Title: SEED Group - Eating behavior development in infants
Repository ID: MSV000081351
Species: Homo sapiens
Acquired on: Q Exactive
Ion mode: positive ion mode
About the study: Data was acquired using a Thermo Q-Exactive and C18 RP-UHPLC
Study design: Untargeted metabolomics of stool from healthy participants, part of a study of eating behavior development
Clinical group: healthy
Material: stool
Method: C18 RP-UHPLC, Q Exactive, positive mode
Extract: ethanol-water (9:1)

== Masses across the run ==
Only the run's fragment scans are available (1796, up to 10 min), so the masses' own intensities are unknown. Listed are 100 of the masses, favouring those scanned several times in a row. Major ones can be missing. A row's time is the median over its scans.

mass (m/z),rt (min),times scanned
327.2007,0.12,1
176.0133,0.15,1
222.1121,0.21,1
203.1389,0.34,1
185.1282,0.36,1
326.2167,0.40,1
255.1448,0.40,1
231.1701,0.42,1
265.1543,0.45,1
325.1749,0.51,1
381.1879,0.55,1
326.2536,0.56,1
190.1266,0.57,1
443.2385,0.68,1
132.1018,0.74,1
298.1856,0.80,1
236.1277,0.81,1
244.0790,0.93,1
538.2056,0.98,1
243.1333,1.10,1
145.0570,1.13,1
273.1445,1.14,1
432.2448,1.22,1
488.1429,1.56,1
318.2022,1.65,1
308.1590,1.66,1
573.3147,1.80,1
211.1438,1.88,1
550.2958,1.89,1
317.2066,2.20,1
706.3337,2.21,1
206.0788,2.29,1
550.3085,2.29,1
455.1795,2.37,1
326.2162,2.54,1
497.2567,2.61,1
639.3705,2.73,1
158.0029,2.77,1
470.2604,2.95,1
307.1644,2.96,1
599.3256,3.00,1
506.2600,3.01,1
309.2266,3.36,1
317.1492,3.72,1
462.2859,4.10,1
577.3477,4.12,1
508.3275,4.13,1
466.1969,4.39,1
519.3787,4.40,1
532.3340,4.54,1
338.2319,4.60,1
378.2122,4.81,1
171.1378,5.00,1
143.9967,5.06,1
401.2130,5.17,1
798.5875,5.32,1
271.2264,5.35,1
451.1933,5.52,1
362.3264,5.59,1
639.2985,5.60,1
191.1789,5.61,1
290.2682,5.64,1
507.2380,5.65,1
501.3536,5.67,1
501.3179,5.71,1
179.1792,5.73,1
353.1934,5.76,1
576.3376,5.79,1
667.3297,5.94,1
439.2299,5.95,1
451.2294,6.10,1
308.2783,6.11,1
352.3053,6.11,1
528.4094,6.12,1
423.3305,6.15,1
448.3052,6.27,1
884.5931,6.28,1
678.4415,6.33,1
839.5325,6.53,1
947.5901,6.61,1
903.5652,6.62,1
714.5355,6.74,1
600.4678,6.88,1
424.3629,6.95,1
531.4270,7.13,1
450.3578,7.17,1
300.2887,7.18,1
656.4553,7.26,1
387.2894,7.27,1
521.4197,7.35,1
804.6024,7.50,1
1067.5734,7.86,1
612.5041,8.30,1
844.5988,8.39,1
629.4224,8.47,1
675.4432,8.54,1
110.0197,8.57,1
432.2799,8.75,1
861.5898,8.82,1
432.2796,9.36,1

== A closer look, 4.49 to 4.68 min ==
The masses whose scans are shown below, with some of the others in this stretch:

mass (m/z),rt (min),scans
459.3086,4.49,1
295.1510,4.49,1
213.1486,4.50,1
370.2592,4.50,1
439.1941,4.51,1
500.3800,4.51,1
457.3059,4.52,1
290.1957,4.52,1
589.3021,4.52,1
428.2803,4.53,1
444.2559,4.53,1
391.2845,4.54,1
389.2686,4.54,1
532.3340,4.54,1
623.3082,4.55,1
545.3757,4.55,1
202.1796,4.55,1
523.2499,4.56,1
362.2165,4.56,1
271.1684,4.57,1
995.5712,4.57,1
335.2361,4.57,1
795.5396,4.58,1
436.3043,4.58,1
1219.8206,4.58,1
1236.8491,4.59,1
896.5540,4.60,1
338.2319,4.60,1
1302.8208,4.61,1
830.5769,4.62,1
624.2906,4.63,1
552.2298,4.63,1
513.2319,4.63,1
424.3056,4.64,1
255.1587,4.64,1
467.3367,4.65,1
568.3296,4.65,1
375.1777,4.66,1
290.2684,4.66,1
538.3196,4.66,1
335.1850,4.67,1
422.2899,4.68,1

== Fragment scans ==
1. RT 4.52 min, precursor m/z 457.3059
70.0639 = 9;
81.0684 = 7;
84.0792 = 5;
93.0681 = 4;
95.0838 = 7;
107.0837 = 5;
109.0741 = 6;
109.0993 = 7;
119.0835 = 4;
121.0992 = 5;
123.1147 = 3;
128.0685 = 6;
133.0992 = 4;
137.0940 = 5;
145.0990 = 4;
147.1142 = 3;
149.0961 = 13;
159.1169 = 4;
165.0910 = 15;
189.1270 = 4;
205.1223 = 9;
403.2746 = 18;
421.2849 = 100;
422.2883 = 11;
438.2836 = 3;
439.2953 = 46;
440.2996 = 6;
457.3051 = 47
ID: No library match. No confident formula. Losses from the precursor: H2O to 439.2953, 2 H2O to 421.2849, 3 H2O to 403.2746. Low-mass fragments fit 149.0961 C10H13O+.

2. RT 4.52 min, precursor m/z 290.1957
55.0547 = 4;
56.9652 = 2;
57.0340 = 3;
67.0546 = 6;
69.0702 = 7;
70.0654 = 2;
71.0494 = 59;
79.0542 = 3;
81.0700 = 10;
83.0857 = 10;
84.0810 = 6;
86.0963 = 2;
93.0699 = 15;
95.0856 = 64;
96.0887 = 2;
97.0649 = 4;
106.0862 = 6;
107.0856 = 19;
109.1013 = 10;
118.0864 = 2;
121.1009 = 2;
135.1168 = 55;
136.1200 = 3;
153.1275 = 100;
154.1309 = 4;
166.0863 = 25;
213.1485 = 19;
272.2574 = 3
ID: Likely formula C14H24O5 ([M+NH4]+, ion C14H28NO5+). Confidence 0.82.
Assigned peaks:
213.1485 = C12H21O3+ loss of C2H7NO2
153.1275 = C10H17O+ loss of C4H11NO4
135.1168 = C10H15+
109.1013 = C8H13+ loss of C6H15NO5
107.0856 = C8H11+
95.0856 = C7H11+ loss of C7H17NO5
93.0699 = C7H9+
83.0857 = C6H11+
81.0700 = C6H9+
71.0494 = C4H7O+
69.0702 = C5H9+
67.0546 = C5H7+

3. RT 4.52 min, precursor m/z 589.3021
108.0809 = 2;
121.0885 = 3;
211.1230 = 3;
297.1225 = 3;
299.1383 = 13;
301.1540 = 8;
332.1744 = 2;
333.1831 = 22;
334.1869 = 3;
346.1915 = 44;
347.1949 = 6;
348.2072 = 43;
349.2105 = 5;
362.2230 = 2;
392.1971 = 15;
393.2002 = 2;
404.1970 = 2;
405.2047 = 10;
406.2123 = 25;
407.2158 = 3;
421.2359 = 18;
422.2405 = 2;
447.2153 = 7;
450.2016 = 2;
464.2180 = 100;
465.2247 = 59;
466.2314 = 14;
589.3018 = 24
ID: Likely formula C33H40N4O6 ([M+H]+, ion C33H41N4O6+). Confidence 0.84. Class: Tetrapyrroles and derivatives.
Possible structures for C33H40N4O6 [M+H]+ (probability):
CC=C1C(=CC2=NC(=Cc3[nH]c(CC4NC(=O)C(CC)=C4C)c(C)c3CCC(=O)O)C(CCC(=O)O)=C2C)NC(=O)C1C (in silico) (10%)
not listed (90%)
Assigned peaks:
589.3018 = precursor
466.2314 = C26H32N3O5+ loss of C7H9NO
464.2180 = C26H30N3O5+ loss of C7H11NO
447.2153 = C28H31O5+ loss of C5H10N4O
406.2123 = C24H28N3O3+ loss of C9H13NO3
392.1971 = C23H26N3O3+ loss of C10H15NO3
348.2072 = C22H26N3O+
346.1915 = C22H24N3O+
301.1540 = C17H21N2O3+
299.1383 = C17H19N2O3+

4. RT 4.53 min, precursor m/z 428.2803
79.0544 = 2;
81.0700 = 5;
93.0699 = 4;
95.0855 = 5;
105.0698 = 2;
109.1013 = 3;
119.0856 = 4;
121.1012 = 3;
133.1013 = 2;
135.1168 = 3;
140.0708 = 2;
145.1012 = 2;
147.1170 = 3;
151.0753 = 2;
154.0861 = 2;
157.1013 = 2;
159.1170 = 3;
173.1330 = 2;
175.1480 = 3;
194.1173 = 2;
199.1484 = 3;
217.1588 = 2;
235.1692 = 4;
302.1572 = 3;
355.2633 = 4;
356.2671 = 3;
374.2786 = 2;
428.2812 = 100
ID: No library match. Tentative formulas, best first: C26H38NO4+, score 0.48. Low-mass fragments fit 173.1330 C13H17+, 159.1170 C12H15+, 157.1013 C12H13+, 147.1170 C11H15+, 145.1012 C11H13+, 140.0708 C7H10NO2+, 135.1168 C10H15+, 121.1012 C9H13+, 119.0856 C9H11+, 109.1013 C8H13+, 105.0698 C8H9+, 95.0855 C7H11+, 93.0699 C7H9+, 81.0700 C6H9+, 79.0544 C6H7+.

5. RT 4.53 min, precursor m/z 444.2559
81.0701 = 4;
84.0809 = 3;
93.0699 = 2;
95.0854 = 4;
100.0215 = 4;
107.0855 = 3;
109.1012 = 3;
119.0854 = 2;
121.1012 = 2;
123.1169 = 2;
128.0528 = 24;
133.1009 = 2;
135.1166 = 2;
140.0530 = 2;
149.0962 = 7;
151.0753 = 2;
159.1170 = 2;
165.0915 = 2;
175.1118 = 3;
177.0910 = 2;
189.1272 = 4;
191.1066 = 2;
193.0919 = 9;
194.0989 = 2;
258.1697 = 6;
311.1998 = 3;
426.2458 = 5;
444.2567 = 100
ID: Ion formula probably C26H38NO3S+. Confidence 0.53.
Assigned peaks:
444.2567 = precursor
426.2458 = C26H36NO2S+ loss of H2O
311.1998 = C21H27O2+ loss of C5H11NOS
194.0989 = C11H16NS+
193.0919 = C11H15NS+•
191.1066 = C12H15O2+
189.1272 = C13H17O+
177.0910 = C11H13O2+
175.1118 = C12H15O+
165.0915 = C10H13O2+
159.1170 = C12H15+
151.0753 = C9H11O2+
149.0962 = C10H13O+
140.0530 = C7H10NS+
135.1166 = C10H15+
128.0528 = C6H10NS+
123.1169 = C9H15+
121.1012 = C9H13+
119.0854 = C9H11+
109.1012 = C8H13+
107.0855 = C8H11+
100.0215 = C4H6NS+
95.0854 = C7H11+
93.0699 = C7H9+
84.0809 = C5H10N+
81.0701 = C6H9+

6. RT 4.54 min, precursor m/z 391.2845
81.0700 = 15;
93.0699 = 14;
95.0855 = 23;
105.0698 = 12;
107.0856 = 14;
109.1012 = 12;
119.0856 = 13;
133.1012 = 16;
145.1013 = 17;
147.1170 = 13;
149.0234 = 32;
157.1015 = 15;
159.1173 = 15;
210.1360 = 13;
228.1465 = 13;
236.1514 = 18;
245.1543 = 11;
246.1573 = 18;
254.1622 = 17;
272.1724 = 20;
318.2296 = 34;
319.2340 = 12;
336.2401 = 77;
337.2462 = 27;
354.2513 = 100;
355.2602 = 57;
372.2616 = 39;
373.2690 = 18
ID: Composition C24H39O4+; not identified further. Much of the strong signal is not assigned to this ion.

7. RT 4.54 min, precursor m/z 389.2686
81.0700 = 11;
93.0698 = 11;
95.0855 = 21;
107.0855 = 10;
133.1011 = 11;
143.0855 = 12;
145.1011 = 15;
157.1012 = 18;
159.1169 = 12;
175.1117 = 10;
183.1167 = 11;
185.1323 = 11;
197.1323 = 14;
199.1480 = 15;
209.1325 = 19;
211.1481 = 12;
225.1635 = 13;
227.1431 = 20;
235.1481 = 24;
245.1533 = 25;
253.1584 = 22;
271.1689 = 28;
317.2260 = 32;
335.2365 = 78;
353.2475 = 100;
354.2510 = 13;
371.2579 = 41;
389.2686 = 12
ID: Composition C24H37O4+; not identified further. Confidence 1.00.
Assigned peaks:
389.2686 = precursor
371.2579 = C24H35O3+ loss of H2O
353.2475 = C24H33O2+ loss of 2 H2O
335.2365 = C24H31O+ loss of 3 H2O
317.2260 = C24H29+
271.1689 = C18H23O2+ loss of C6H14O2
245.1533 = C16H21O2+ loss of C8H16O2
227.1431 = C16H19O+ loss of C8H18O3
225.1635 = C17H21+ loss of C7H16O4
211.1481 = C16H19+ loss of C8H18O4
209.1325 = C16H17+
199.1480 = C15H19+ loss of C9H18O4
197.1323 = C15H17+ loss of C9H20O4
185.1323 = C14H17+
183.1167 = C14H15+
175.1117 = C12H15O+
159.1169 = C12H15+
157.1012 = C12H13+
145.1011 = C11H13+
143.0855 = C11H11+
107.0855 = C8H11+
95.0855 = C7H11+
93.0698 = C7H9+
81.0700 = C6H9+

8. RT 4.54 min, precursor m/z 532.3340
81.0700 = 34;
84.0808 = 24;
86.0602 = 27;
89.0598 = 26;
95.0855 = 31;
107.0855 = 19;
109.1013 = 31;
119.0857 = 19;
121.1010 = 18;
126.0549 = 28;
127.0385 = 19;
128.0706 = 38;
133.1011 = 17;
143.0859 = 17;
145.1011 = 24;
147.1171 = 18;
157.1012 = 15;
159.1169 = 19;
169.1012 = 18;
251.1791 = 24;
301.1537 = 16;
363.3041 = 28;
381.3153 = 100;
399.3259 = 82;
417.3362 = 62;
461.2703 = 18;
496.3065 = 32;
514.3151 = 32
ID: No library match. No confident formula. Low-mass fragments fit 169.1012 C13H13+, 159.1169 C12H15+, 157.1012 C12H13+, 147.1171 C11H15+, 145.1011 C11H13+, 143.0859 C11H11+, 128.0706 C6H10NO2+, 126.0549 C6H8NO2+, 121.1010 C9H13+, 119.0857 C9H11+, 109.1013 C8H13+, 107.0855 C8H11+, 95.0855 C7H11+, 89.0598 C4H9O2+, 86.0602 C4H8NO+, 84.0808 C5H10N+, 81.0700 C6H9+. Often a marker: 89.0598 (polyethylene glycol unit), 84.0808 (lysine or pipecolate immonium); isomers are possible.

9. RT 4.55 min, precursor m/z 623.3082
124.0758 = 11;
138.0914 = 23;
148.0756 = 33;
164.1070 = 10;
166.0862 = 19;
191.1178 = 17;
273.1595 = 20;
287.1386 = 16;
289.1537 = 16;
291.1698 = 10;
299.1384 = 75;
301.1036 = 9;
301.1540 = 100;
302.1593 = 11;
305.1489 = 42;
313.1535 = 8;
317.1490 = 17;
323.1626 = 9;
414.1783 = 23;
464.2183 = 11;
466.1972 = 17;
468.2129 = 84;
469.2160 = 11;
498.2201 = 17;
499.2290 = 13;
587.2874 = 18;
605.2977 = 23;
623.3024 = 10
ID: Likely formula C33H42N4O8 ([M+H]+, ion C33H43N4O8+). Confidence 0.83. Class: Tetrapyrroles and derivatives.
Assigned peaks:
623.3024 = precursor
605.2977 = C33H41N4O7+ loss of H2O
587.2874 = C33H39N4O6+ loss of 2 H2O
499.2290 = C26H33N3O7+•
468.2129 = C25H30N3O6+ loss of C8H13NO2
466.1972 = C25H28N3O6+ loss of C8H15NO2
464.2183 = C26H30N3O5+ loss of C7H13NO3
414.1783 = C22H26N2O6+•
317.1490 = C17H21N2O4+
313.1535 = C18H21N2O3+
305.1489 = C16H21N2O4+
301.1540 = C17H21N2O3+
301.1036 = C12H17N2O7+
299.1384 = C17H19N2O3+
291.1698 = C16H23N2O3+
289.1537 = C16H21N2O3+
287.1386 = C16H19N2O3+
273.1595 = C16H21N2O2+
191.1178 = C11H15N2O+
166.0862 = C9H12NO2+
164.1070 = C10H14NO+
148.0756 = C9H10NO+
138.0914 = C8H12NO+
124.0758 = C7H10NO+

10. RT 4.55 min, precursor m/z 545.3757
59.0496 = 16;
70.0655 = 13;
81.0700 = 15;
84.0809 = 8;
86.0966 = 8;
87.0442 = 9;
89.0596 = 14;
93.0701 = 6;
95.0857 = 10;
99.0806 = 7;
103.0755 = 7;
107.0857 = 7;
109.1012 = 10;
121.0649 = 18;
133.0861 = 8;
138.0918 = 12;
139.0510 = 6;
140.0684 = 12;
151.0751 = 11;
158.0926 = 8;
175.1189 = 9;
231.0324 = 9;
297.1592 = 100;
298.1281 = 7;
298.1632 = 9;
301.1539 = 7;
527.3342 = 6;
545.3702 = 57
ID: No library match. No confident formula. Low-mass fragments fit 138.0918 C8H12NO+, 121.0649 C8H9O+, 109.1012 C8H13+, 107.0857 C8H11+, 103.0755 C5H11O2+, 99.0806 C6H11O+, 95.0857 C7H11+, 93.0701 C7H9+, 89.0596 C4H9O2+, 87.0442 C4H7O2+, 86.0966 C5H12N+, 84.0809 C5H10N+, 81.0700 C6H9+, 70.0655 C4H8N+, 59.0496 C3H7O+.

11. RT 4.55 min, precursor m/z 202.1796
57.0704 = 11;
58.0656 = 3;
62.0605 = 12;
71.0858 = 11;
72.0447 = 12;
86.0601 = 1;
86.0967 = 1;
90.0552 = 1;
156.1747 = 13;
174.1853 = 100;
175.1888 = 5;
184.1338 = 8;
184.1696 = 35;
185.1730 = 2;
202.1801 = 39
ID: Likely formula C11H23NO2 ([M+H]+, ion C11H24NO2+). Confidence 0.99.
Possible structures for C11H23NO2 [M+H]+ (probability):
CCCCCCCCN(C=O)CCO (in silico) (19%)
not listed (81%)
Assigned peaks:
202.1801 = precursor
184.1696 = C11H22NO+ loss of H2O
174.1853 = C10H24NO+ loss of CO
156.1747 = C10H22N+ loss of CH2O2
72.0447 = C3H6NO+ loss of C8H18O
71.0858 = C5H11+ loss of C6H13NO2
62.0605 = C2H8NO+ loss of C9H16O
57.0704 = C4H9+ loss of C7H15NO2

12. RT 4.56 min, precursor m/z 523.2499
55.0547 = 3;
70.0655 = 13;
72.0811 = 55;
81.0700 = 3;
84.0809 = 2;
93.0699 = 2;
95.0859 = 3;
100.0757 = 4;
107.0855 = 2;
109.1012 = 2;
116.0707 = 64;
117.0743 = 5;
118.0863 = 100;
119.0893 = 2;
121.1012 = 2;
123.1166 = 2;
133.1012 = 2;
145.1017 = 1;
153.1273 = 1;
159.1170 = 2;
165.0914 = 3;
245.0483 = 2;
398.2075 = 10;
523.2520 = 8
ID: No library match. Tentative formulas, best first: C22H39N2O12+, score 0.39. Low-mass fragments fit 118.0863 C5H12NO2+, 116.0707 C5H10NO2+, 72.0811 C4H10N+, 70.0655 C4H8N+.

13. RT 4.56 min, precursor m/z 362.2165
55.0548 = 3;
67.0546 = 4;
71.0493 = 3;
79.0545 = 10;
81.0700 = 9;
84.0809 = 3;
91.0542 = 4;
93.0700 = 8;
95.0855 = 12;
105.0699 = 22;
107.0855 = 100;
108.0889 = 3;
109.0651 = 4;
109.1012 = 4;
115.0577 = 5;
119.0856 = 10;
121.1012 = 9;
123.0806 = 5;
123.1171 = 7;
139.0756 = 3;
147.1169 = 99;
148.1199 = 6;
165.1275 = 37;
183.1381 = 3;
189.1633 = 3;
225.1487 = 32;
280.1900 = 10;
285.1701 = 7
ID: Likely formula C17H28O7 ([M+NH4]+, ion C17H32NO7+). Confidence 0.97. Class: Carboxylic acids and derivatives.
Assigned peaks:
285.1701 = C15H25O5+ loss of C2H7NO2
280.1900 = C16H26NO3+
225.1487 = C13H21O3+ loss of C4H11NO4
165.1275 = C11H17O+ loss of C6H15NO6
147.1169 = C11H15+
123.1171 = C9H15+
123.0806 = C8H11O+
121.1012 = C9H13+
119.0856 = C9H11+
107.0855 = C8H11+
105.0699 = C8H9+
95.0855 = C7H11+
93.0700 = C7H9+
81.0700 = C6H9+
79.0545 = C6H7+
67.0546 = C5H7+

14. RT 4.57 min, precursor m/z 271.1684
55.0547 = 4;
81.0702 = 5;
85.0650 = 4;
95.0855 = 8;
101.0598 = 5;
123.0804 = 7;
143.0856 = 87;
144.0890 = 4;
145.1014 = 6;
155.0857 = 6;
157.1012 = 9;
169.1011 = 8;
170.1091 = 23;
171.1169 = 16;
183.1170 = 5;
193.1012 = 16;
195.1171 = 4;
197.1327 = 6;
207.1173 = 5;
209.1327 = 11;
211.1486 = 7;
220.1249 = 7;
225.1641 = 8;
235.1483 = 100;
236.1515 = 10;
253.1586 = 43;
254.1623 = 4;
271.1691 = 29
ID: Composition C18H23O2+; not identified further. Confidence 0.99.
Assigned peaks:
271.1691 = precursor
253.1586 = C18H21O+ loss of H2O
235.1483 = C18H19+ loss of 2 H2O
225.1641 = C17H21+ loss of CH2O2
211.1486 = C16H19+ loss of C2H4O2
209.1327 = C16H17+ loss of C2H6O2
207.1173 = C16H15+
197.1327 = C15H17+ loss of C3H6O2
193.1012 = C15H13+
183.1170 = C14H15+ loss of C4H8O2
171.1169 = C13H15+ loss of C5H8O2
170.1091 = C13H14+•
169.1011 = C13H13+ loss of C5H10O2
157.1012 = C12H13+ loss of C6H10O2
155.0857 = C12H11+ loss of C6H12O2
145.1014 = C11H13+ loss of C7H10O2
143.0856 = C11H11+ loss of C7H12O2
123.0804 = C8H11O+ loss of C10H12O
101.0598 = C5H9O2+ loss of C13H14
95.0855 = C7H11+ loss of C11H12O2
85.0650 = C5H9O+ loss of C13H14O
81.0702 = C6H9+ loss of C12H14O2

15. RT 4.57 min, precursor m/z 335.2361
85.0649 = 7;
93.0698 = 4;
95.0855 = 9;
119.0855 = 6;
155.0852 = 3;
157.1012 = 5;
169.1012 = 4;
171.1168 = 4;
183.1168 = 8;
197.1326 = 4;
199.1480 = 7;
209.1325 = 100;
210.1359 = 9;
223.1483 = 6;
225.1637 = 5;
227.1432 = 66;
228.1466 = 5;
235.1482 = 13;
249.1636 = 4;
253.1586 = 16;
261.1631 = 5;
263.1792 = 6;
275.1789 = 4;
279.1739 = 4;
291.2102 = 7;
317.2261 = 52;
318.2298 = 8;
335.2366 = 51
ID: Ion formula probably C24H31O+. Confidence 0.85.
Assigned peaks:
335.2366 = precursor
317.2261 = C24H29+ loss of H2O
291.2102 = C22H27+ loss of C2H4O
263.1792 = C20H23+ loss of C4H8O
261.1631 = C20H21+ loss of C4H10O
253.1586 = C18H21O+ loss of C6H10
235.1482 = C18H19+ loss of C6H12O
227.1432 = C16H19O+ loss of C8H12
225.1637 = C17H21+ loss of C7H10O
223.1483 = C17H19+ loss of C7H12O
209.1325 = C16H17+ loss of C8H14O
199.1480 = C15H19+ loss of C9H12O
183.1168 = C14H15+ loss of C10H16O
157.1012 = C12H13+ loss of C12H18O
119.0855 = C9H11+
95.0855 = C7H11+
85.0649 = C5H9O+

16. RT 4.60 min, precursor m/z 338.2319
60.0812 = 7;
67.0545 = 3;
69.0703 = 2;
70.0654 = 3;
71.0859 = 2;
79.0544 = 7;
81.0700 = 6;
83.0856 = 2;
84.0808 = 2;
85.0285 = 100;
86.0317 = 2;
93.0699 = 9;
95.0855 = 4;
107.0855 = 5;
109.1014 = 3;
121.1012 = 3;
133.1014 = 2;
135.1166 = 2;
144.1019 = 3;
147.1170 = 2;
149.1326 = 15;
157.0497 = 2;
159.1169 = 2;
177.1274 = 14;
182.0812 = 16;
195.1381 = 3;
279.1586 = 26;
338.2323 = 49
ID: Level 3: CAR 12:3 | C19H31NO4 | [M+H]+.
Assigned peaks:
338.2323 = precursor
279.1586 = C16H23O4+ loss of C3H9N
182.0812 = C9H12NO3+ loss of C10H20O
177.1274 = C12H17O+ loss of C7H15NO3
149.1326 = C11H17+ loss of C8H15NO4
107.0855 = C8H11+
95.0855 = C7H11+
93.0699 = C7H9+
85.0285 = C4H5O2+
81.0700 = C6H9+
79.0544 = C6H7+
60.0812 = C3H10N+

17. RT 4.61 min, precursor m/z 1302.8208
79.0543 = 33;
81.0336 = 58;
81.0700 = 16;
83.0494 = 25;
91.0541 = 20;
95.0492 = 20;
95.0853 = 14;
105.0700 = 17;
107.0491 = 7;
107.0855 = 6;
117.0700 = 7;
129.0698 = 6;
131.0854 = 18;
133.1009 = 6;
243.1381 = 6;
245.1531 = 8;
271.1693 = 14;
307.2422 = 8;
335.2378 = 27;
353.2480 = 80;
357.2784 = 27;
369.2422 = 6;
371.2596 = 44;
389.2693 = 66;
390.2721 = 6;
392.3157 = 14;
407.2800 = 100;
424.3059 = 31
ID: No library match. No confident formula. Low-mass fragments fit 131.0854 C10H11+, 129.0698 C10H9+, 117.0700 C9H9+, 107.0855 C8H11+, 107.0491 C7H7O+, 105.0700 C8H9+, 95.0853 C7H11+, 95.0492 C6H7O+, 91.0541 C7H7+, 83.0494 C5H7O+, 81.0700 C6H9+, 81.0336 C5H5O+, 79.0543 C6H7+. Often a marker: 91.0541 (benzyl or tropylium); isomers are possible.

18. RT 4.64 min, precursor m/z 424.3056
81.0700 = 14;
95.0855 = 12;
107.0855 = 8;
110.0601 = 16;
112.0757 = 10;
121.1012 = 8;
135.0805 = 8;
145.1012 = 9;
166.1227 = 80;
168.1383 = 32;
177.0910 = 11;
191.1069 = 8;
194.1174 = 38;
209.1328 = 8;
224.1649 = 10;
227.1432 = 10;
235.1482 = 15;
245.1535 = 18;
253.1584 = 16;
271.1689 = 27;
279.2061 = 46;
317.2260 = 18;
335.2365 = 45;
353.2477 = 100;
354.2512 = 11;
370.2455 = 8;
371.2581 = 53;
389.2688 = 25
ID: Composition C24H42NO5+; not identified further. Confidence 0.99.
Assigned peaks:
389.2688 = C24H37O4+ loss of H2O + NH3
371.2581 = C24H35O3+ loss of 2 H2O + NH3
353.2477 = C24H33O2+
335.2365 = C24H31O+
227.1432 = C16H19O+
224.1649 = C13H22NO2+
209.1328 = C16H17+
194.1174 = C11H16NO2+
191.1069 = C12H15O2+
177.0910 = C11H13O2+
168.1383 = C10H18NO+
166.1227 = C10H16NO+
145.1012 = C11H13+
135.0805 = C9H11O+
121.1012 = C9H13+
107.0855 = C8H11+
95.0855 = C7H11+
81.0700 = C6H9+

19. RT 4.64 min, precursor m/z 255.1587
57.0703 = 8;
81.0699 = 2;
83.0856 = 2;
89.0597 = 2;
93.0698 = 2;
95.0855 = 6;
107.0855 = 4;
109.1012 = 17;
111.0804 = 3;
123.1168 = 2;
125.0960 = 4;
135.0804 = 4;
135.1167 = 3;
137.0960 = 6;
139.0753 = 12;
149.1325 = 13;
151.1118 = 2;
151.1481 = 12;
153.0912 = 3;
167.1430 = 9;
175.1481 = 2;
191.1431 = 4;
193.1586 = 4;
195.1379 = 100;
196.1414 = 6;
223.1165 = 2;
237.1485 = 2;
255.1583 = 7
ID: Composition C14H23O4+; not identified further. Confidence 0.99.
Assigned peaks:
255.1583 = precursor
195.1379 = C12H19O2+ loss of C2H4O2
191.1431 = C13H19O+ loss of CH2O2 + H2O
167.1430 = C11H19O+ loss of C3H4O3
151.1481 = C11H19+ loss of C3H4O4
149.1325 = C11H17+ loss of C3H6O4
139.0753 = C8H11O2+ loss of C6H12O2
137.0960 = C9H13O+ loss of C5H10O3
135.0804 = C9H11O+ loss of C5H12O3
125.0960 = C8H13O+ loss of C6H10O3
109.1012 = C8H13+ loss of C6H10O4
95.0855 = C7H11+ loss of C7H12O4
57.0703 = C4H9+ loss of C10H14O4

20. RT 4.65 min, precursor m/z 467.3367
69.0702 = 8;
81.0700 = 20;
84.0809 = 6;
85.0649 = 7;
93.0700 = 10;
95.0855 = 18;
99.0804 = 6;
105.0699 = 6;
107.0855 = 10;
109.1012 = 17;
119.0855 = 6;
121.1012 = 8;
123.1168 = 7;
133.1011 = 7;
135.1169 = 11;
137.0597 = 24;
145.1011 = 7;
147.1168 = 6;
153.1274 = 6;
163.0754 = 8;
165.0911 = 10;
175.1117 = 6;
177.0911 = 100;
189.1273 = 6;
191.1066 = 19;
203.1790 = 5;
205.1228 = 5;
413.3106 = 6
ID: Composition C27H47O6+; not identified further. This ion alone may not settle the call. Confidence 0.93.
Assigned peaks:
205.1228 = C13H17O2+
203.1790 = C15H23+
191.1066 = C12H15O2+
189.1273 = C13H17O+
177.0911 = C11H13O2+
175.1117 = C12H15O+
165.0911 = C10H13O2+
163.0754 = C10H11O2+
153.1274 = C10H17O+
147.1168 = C11H15+
145.1011 = C11H13+
137.0597 = C8H9O2+
135.1169 = C10H15+
123.1168 = C9H15+
121.1012 = C9H13+
119.0855 = C9H11+
109.1012 = C8H13+
107.0855 = C8H11+
105.0699 = C8H9+
99.0804 = C6H11O+
95.0855 = C7H11+
93.0700 = C7H9+
85.0649 = C5H9O+
81.0700 = C6H9+
69.0702 = C5H9+

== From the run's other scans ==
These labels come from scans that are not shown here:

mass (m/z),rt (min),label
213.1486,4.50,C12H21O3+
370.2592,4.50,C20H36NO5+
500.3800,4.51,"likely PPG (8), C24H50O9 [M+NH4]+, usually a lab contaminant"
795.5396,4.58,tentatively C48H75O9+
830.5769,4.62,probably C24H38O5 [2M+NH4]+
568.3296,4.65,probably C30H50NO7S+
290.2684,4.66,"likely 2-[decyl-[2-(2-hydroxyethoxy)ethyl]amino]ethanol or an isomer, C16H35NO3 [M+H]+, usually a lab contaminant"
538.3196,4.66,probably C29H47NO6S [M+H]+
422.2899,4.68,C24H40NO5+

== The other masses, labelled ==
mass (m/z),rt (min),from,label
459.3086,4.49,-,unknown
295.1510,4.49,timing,probably [M+Na]+ of the molecule that gives 290.1957 (C14H24O5)
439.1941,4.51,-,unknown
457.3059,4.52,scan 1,unknown
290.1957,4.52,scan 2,probably C14H24O5 [M+NH4]+
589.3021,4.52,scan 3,probably C33H40N4O6 [M+H]+
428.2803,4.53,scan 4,unknown
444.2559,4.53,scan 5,tentatively C26H38NO3S+
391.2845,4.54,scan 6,probably C24H39O4+ (the spectrum may be mixed)
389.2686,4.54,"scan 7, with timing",probably [M+H-H2O]+ of the molecule that gives 830.5769 (C24H38O5)
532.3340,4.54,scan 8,unknown
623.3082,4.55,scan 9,probably C33H42N4O8 [M+H]+
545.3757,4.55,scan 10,unknown
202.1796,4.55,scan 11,probably C11H23NO2 [M+H]+
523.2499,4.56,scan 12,unknown
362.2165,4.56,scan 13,probably C17H28O7 [M+NH4]+
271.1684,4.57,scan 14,C18H23O2+
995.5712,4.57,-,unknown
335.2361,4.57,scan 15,tentatively C24H31O+
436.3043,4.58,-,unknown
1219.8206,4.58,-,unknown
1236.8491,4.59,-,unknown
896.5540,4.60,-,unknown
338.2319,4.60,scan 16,"CAR 12:3, C19H31NO4 [M+H]+"
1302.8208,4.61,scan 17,unknown
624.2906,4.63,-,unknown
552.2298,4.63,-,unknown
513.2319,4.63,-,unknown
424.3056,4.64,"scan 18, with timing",probably [M+NH4]+ of the molecule that gives 830.5769 (C24H38O5)
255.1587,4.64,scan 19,C14H23O4+
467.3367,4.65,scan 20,probably C27H47O6+
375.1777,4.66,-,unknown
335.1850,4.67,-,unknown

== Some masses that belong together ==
- At 4.52 min, 2 masses probably come from one molecule, C14H24O5: 290.1957 [M+NH4]+ and 295.1510 [M+Na]+.
- At 4.62 min, 3 masses probably come from one molecule, C24H38O5: 830.5769 [2M+NH4]+, 424.3056 [M+NH4]+ and 389.2686 [M+H-H2O]+.